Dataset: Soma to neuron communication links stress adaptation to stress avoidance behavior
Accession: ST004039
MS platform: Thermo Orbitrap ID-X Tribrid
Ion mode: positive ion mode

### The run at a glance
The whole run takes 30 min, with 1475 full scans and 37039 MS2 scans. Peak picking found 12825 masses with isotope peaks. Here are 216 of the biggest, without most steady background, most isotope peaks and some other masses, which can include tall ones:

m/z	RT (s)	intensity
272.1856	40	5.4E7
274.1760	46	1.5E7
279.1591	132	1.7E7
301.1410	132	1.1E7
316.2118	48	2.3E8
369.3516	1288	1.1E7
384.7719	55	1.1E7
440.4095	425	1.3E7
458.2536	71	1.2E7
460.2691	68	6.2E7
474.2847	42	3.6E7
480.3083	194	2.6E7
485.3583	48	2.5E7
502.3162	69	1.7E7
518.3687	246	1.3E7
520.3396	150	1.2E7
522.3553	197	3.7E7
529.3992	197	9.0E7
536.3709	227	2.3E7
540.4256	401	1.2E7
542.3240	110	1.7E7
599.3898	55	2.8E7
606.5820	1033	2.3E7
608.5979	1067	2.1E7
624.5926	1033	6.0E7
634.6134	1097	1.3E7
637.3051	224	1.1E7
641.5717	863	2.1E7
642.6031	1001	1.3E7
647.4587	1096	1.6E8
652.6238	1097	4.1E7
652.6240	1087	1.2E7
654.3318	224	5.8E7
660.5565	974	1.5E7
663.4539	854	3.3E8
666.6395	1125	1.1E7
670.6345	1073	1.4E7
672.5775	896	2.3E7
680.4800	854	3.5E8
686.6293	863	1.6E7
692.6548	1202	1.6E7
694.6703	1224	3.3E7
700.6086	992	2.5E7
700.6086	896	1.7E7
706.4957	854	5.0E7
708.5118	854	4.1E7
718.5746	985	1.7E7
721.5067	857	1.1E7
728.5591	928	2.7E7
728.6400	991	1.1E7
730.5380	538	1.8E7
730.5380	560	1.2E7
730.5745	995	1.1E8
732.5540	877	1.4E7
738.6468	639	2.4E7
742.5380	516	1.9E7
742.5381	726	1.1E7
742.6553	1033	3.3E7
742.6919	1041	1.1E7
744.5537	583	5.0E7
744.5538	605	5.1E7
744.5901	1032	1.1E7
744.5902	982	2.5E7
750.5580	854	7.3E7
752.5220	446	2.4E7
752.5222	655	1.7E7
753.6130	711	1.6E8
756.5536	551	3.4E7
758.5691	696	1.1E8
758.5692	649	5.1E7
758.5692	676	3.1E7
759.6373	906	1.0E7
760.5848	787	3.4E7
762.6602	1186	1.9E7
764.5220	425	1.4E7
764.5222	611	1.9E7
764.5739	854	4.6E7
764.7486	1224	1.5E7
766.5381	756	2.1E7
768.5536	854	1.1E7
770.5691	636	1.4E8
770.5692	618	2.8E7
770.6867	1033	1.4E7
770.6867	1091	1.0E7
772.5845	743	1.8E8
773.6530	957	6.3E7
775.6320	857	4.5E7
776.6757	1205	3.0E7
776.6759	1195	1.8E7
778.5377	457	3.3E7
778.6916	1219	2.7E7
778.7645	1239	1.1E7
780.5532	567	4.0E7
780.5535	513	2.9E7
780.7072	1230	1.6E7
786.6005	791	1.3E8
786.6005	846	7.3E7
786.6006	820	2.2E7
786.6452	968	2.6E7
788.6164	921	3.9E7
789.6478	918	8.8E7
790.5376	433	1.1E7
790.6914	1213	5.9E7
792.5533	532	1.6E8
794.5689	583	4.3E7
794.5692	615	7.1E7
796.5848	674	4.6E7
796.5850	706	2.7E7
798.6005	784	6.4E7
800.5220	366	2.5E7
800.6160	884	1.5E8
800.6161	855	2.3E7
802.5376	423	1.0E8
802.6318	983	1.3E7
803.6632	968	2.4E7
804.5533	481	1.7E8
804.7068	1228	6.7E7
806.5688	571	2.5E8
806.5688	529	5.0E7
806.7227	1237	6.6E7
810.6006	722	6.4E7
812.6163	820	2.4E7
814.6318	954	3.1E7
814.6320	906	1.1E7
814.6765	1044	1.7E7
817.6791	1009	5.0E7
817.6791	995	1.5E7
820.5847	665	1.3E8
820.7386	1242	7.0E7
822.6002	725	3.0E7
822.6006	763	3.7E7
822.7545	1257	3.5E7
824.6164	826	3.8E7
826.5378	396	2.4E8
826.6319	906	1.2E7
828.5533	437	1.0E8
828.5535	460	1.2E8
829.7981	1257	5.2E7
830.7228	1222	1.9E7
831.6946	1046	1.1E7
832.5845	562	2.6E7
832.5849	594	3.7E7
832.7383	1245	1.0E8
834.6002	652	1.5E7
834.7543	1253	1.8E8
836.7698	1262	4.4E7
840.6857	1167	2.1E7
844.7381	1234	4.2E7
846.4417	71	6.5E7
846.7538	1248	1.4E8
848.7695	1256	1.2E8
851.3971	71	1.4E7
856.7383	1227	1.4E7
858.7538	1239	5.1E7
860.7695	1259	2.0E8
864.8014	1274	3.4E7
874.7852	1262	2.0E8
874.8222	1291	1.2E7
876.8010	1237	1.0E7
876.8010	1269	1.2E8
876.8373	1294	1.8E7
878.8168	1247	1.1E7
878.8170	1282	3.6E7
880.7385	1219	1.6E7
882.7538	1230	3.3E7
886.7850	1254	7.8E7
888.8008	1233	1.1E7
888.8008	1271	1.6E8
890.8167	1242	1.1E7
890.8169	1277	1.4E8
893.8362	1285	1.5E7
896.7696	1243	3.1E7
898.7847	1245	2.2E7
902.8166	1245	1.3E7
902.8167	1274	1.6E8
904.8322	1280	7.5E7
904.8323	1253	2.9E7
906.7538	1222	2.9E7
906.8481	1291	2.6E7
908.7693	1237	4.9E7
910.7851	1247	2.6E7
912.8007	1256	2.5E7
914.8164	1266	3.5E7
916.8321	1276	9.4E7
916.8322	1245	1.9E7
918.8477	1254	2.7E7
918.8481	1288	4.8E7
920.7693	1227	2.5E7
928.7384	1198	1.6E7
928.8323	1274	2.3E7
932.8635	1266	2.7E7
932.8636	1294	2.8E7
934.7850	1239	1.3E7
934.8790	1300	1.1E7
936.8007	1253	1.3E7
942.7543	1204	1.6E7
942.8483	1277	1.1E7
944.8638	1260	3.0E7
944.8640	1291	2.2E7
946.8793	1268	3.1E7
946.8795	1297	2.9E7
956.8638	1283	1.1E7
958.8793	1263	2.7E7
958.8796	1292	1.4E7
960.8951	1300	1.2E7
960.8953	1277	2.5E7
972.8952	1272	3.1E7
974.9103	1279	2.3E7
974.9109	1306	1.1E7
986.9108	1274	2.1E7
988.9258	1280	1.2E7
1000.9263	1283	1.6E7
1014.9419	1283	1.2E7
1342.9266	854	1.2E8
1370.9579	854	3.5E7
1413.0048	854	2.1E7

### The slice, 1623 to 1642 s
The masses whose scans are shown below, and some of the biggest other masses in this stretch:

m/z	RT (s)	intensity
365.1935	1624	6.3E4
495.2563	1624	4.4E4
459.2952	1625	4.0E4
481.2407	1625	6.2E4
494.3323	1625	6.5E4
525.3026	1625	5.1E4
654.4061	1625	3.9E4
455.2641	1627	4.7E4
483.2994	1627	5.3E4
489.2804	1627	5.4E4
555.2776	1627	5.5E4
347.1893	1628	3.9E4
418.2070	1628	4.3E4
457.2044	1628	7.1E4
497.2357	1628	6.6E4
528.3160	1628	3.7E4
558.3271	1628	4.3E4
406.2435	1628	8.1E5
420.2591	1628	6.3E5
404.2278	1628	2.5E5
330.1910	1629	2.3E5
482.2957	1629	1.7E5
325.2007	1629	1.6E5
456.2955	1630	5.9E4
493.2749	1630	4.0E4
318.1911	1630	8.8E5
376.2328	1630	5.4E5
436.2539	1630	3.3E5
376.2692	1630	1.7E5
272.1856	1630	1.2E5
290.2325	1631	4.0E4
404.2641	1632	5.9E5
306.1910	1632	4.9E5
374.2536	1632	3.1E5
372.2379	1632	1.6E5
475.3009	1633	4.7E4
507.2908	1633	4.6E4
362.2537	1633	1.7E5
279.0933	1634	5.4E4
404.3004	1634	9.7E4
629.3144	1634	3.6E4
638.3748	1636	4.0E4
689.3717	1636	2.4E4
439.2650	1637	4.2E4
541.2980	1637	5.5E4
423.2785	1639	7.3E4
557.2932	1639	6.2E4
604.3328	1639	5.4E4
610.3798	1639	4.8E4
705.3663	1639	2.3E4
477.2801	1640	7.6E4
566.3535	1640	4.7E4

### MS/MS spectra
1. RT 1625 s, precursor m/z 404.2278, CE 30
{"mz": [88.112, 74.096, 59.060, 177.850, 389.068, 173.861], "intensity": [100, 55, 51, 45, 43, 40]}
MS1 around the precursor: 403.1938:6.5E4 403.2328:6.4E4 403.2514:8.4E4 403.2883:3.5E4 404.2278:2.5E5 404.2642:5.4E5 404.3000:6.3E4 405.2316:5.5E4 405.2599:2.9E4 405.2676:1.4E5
Ion formula probably C19H34NO8+. Another ion of the same compound would help confirm this. Much of the strong signal is not assigned to this ion. The spectrum may be mixed.

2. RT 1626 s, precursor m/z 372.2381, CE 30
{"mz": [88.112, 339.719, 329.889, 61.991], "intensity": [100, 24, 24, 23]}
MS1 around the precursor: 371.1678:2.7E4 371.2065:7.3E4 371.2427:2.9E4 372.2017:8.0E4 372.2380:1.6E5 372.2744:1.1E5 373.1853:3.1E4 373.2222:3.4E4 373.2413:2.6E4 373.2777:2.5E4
Ion formula probably C19H34NO6+. A better scan would help confirm this. Confidence 0.72. The spectrum may be mixed.
Annotated peaks:
  88.112 C5H14N+

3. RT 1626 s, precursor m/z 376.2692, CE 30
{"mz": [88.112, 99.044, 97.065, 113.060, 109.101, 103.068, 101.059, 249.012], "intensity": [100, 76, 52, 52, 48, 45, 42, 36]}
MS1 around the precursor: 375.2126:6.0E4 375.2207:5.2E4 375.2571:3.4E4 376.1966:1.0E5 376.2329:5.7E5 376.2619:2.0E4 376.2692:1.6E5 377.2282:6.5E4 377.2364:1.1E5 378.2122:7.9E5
Ion formula C19H38NO6+; adduct and structure open. A better scan would help confirm this. Confidence 0.91. The spectrum may be mixed.
Annotated peaks:
  88.112 C5H14N+
  97.065 C6H9O+
  99.044 C5H7O2+
  101.059 C5H9O2+
  109.101 C8H13+
  113.060 C6H9O2+

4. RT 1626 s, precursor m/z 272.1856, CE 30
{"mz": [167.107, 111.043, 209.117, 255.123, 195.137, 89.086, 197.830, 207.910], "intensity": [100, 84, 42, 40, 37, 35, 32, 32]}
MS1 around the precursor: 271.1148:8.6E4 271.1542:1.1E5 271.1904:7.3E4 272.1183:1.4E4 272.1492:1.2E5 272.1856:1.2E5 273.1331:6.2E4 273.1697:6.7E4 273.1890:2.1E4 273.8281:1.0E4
Ion formula probably C14H26NO4+. Confidence 0.75. The spectrum may be mixed.
Annotated peaks:
  111.043 C6H7O2+ (C8H19NO2 lost)
  167.107 C10H15O2+ (C4H11NO2 lost)
  195.137 C12H19O2+ (C2H7NO2 lost)
  209.117 C12H17O3+

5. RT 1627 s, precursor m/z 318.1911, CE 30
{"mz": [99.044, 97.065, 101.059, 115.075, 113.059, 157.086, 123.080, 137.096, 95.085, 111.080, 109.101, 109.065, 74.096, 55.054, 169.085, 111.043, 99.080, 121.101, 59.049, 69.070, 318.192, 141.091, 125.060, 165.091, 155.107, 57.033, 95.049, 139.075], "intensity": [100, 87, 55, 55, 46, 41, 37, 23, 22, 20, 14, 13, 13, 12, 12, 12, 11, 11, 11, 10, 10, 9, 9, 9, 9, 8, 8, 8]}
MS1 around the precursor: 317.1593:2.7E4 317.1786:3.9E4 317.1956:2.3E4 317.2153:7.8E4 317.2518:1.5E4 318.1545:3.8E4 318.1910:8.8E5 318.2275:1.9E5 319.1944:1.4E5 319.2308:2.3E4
Ion C15H28NO6+, likely [M+NH4]+ of C15H24O6; structure open. Confidence 0.91.
Annotated peaks:
  55.054 C4H7+
  57.033 C3H5O+
  59.049 C3H7O+
  69.070 C5H9+
  95.049 C6H7O+
  95.085 C7H11+
  97.065 C6H9O+
  99.044 C5H7O2+
  99.080 C6H11O+
  101.059 C5H9O2+
  109.065 C7H9O+
  109.101 C8H13+
  111.043 C6H7O2+
  111.080 C7H11O+
  113.059 C6H9O2+
  115.075 C6H11O2+
  121.101 C9H13+ (C6H15NO6 lost)
  123.080 C8H11O+ (C7H17NO5 lost)
  125.060 C7H9O2+ (C8H19NO4 lost)
  137.096 C9H13O+ (C6H15NO5 lost)
  139.075 C8H11O2+ (C7H17NO4 lost)
  141.091 C8H13O2+ (C7H15NO4 lost)
  155.107 C9H15O2+ (C6H13NO4 lost)
  157.086 C8H13O3+ (C7H15NO3 lost)
  165.091 C10H13O2+
  169.085 C9H13O3+ (C6H15NO3 lost)
  318.192 C15H28NO6+ (precursor)

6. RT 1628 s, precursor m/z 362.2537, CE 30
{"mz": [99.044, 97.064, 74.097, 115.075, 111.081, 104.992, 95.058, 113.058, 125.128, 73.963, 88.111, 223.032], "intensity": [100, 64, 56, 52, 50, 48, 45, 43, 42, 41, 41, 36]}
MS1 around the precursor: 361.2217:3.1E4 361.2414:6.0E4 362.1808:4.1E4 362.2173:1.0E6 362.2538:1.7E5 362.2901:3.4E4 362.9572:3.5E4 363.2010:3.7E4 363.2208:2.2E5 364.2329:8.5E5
Ion formula probably C18H36NO6+. Confidence 0.55. The spectrum may be mixed.
Annotated peaks:
  74.097 C4H12N+
  88.111 C5H14N+
  97.064 C6H9O+
  99.044 C5H7O2+
  111.081 C7H11O+
  115.075 C6H11O2+

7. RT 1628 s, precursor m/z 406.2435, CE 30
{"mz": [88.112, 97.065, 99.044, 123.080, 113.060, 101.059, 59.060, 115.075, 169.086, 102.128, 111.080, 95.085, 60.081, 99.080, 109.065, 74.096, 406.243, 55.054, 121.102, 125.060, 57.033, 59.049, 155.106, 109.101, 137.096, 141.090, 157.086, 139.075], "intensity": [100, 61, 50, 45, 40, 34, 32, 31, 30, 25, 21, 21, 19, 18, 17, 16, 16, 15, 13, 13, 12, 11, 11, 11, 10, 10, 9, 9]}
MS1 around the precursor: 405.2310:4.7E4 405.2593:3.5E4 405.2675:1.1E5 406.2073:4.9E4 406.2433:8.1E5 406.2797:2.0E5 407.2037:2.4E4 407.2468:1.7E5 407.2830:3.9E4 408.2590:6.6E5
Ion formula C19H36NO8+; adduct and structure open. Confidence 0.91.
Annotated peaks:
  55.054 C4H7+
  57.033 C3H5O+
  59.049 C3H7O+
  95.085 C7H11+
  97.065 C6H9O+
  99.044 C5H7O2+
  99.080 C6H11O+
  101.059 C5H9O2+
  109.065 C7H9O+
  109.101 C8H13+
  111.080 C7H11O+
  113.060 C6H9O2+
  115.075 C6H11O2+
  121.102 C9H13+
  123.080 C8H11O+
  125.060 C7H9O2+
  137.096 C9H13O+
  139.075 C8H11O2+
  141.090 C8H13O2+
  155.106 C9H15O2+
  157.086 C8H13O3+
  169.086 C9H13O3+
  406.243 C19H36NO8+ (precursor)

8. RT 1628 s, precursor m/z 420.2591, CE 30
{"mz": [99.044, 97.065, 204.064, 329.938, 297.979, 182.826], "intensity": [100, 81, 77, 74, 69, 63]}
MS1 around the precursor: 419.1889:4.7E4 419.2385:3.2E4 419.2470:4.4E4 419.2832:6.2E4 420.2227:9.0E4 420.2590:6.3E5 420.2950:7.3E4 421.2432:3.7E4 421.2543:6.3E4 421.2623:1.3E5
Ion formula probably C20H38NO8+. A better scan would help confirm this.

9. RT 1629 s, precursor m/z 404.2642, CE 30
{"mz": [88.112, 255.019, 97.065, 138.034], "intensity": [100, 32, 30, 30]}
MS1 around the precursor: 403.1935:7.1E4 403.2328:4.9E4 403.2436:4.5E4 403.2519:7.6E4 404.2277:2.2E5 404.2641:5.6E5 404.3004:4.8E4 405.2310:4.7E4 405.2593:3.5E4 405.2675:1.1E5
Ion formula probably C20H38NO7+. Confidence 0.85.
Annotated peaks:
  88.112 C5H14N+
  97.065 C6H9O+

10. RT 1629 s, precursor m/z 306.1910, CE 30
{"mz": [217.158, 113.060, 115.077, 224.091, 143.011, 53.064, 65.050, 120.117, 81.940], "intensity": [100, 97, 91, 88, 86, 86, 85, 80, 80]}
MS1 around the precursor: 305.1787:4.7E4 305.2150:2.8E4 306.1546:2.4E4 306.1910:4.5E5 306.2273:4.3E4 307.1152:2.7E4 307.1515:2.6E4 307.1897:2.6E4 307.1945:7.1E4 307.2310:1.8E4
Ion formula probably C14H28NO6+. A better scan would help confirm this. Much of the strong signal is not assigned to this ion.

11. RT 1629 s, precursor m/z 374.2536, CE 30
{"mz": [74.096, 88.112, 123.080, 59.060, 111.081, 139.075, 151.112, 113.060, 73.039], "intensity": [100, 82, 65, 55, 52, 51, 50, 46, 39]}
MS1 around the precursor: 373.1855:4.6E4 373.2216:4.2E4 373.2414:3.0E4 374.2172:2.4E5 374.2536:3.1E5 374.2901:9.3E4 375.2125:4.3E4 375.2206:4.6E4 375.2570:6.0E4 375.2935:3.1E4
Ion formula probably C19H36NO6+. Confidence 0.71. The spectrum may be mixed.
Annotated peaks:
  74.096 C4H12N+
  88.112 C5H14N+
  111.081 C7H11O+
  113.060 C6H9O2+
  123.080 C8H11O+
  139.075 C8H11O2+
  151.112 C10H15O+

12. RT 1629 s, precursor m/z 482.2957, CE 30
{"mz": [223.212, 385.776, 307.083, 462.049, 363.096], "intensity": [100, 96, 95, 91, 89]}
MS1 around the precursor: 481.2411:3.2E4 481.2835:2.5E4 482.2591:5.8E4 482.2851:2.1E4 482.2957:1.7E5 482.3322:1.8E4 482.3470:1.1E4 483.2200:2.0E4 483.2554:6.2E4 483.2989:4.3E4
Ion formula probably C22H44NO10+. Another ion of the same compound would help confirm this. Much of the strong signal is not assigned to this ion.

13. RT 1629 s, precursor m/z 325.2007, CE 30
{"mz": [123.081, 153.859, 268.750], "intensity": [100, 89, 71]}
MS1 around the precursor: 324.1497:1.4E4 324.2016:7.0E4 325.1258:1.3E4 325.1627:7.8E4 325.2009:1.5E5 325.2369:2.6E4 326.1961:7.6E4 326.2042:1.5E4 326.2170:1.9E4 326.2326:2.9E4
Ion formula probably C18H29O5+. Another ion of the same compound would help confirm this.

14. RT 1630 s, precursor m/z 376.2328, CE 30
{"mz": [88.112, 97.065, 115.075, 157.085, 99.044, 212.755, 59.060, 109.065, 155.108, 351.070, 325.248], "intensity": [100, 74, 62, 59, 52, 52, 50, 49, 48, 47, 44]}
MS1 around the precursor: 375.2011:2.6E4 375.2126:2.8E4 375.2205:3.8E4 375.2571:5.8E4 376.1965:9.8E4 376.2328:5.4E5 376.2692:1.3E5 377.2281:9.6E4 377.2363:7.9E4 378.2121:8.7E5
Ion formula probably C18H34NO7+. A better scan would help confirm this. Confidence 0.89.
Annotated peaks:
  88.112 C5H14N+
  97.065 C6H9O+
  99.044 C5H7O2+
  109.065 C7H9O+
  115.075 C6H11O2+
  157.085 C8H13O3+

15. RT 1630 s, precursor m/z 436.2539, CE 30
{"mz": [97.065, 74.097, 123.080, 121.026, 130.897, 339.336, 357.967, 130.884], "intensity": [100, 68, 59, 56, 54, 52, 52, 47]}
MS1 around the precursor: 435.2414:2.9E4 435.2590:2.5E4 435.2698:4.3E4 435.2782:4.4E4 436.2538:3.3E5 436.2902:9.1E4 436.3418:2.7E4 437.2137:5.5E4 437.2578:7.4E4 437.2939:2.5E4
Ion formula probably C20H38NO9+. A better scan would help confirm this. Much of the strong signal is not assigned to this ion.

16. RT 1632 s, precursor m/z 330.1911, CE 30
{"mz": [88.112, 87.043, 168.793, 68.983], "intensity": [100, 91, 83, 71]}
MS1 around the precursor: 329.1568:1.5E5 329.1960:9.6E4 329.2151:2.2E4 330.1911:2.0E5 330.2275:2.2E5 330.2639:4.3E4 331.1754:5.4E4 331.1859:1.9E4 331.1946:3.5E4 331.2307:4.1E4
Ion formula C16H28NO6+; adduct and structure open. Confidence 0.91.
Annotated peaks:
  87.043 C4H7O2+
  88.112 C5H14N+

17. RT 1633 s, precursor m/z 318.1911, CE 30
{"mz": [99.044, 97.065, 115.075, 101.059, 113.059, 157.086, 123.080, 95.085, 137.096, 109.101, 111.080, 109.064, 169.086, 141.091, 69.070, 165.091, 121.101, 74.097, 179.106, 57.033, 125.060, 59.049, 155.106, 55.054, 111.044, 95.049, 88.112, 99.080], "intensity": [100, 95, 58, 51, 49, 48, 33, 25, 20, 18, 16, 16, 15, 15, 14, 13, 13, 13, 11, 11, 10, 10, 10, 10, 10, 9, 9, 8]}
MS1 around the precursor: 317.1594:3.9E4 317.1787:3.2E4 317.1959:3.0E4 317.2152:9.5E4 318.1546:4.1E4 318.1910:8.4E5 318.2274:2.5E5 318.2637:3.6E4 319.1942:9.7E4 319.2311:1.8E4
Ion formula C15H28NO6+; adduct and structure open. Confidence 0.94.
Annotated peaks:
  55.054 C4H7+
  57.033 C3H5O+
  59.049 C3H7O+
  69.070 C5H9+
  95.049 C6H7O+
  95.085 C7H11+
  97.065 C6H9O+
  99.044 C5H7O2+
  99.080 C6H11O+
  101.059 C5H9O2+
  109.064 C7H9O+
  109.101 C8H13+
  111.044 C6H7O2+
  111.080 C7H11O+
  113.059 C6H9O2+
  115.075 C6H11O2+
  121.101 C9H13+ (C6H15NO6 lost)
  123.080 C8H11O+ (C7H17NO5 lost)
  125.060 C7H9O2+ (C8H19NO4 lost)
  137.096 C9H13O+ (C6H15NO5 lost)
  141.091 C8H13O2+ (C7H15NO4 lost)
  155.106 C9H15O2+ (C6H13NO4 lost)
  157.086 C8H13O3+ (C7H15NO3 lost)
  165.091 C10H13O2+
  169.086 C9H13O3+ (C6H15NO3 lost)

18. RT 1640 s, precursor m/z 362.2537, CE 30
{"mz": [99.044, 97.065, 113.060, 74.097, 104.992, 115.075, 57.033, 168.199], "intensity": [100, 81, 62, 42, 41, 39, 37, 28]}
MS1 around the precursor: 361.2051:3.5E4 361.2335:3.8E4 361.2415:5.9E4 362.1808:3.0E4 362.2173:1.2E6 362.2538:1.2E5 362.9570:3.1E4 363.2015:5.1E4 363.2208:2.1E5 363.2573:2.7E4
Ion formula C18H36NO6+; adduct and structure open. Confidence 0.92.
Annotated peaks:
  57.033 C3H5O+
  74.097 C4H12N+
  97.065 C6H9O+
  99.044 C5H7O2+
  113.060 C6H9O2+
  115.075 C6H11O2+

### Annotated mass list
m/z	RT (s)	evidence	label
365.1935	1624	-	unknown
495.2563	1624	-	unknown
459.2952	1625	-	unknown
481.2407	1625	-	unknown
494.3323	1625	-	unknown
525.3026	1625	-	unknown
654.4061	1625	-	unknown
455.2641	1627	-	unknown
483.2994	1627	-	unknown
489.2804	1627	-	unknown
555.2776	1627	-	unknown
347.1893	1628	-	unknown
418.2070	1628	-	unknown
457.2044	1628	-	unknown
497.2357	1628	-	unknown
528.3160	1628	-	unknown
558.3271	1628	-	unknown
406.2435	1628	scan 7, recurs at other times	C19H36NO8+ (perhaps background, or a peak's tail)
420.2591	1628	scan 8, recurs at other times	tentatively C20H38NO8+ (perhaps background, or a peak's tail)
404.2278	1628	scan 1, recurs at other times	tentatively C19H34NO8+ (the spectrum may be mixed) (perhaps background, or a peak's tail)
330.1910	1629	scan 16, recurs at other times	C16H28NO6+ (perhaps background, or a peak's tail)
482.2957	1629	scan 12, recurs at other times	tentatively C22H44NO10+ (the spectrum may be mixed) (perhaps background, or a peak's tail)
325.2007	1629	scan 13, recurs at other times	tentatively C18H29O5+ (perhaps background, or a peak's tail)
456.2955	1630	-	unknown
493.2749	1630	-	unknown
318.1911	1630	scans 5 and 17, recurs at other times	probably C15H24O6 [M+NH4]+ (perhaps background, or a peak's tail)
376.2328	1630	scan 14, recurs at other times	tentatively C18H34NO7+ (perhaps background, or a peak's tail)
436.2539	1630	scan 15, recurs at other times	tentatively C20H38NO9+ (the spectrum may be mixed) (perhaps background, or a peak's tail)
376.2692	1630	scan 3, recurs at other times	probably C19H38NO6+ (the spectrum may be mixed) (perhaps background, or a peak's tail)
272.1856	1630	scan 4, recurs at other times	tentatively C14H26NO4+ (the spectrum may be mixed) (perhaps background, or a peak's tail)
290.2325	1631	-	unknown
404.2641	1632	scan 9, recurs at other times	tentatively C20H38NO7+ (perhaps background, or a peak's tail)
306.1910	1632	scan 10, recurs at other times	tentatively C14H28NO6+ (the spectrum may be mixed) (perhaps background, or a peak's tail)
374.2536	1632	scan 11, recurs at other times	tentatively C19H36NO6+ (the spectrum may be mixed) (perhaps background, or a peak's tail)
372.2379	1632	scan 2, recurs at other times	tentatively C19H34NO6+ (the spectrum may be mixed) (perhaps background, or a peak's tail)
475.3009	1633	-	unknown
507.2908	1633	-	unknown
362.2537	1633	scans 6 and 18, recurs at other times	tentatively C18H36NO6+ (the spectrum may be mixed) (perhaps background, or a peak's tail)
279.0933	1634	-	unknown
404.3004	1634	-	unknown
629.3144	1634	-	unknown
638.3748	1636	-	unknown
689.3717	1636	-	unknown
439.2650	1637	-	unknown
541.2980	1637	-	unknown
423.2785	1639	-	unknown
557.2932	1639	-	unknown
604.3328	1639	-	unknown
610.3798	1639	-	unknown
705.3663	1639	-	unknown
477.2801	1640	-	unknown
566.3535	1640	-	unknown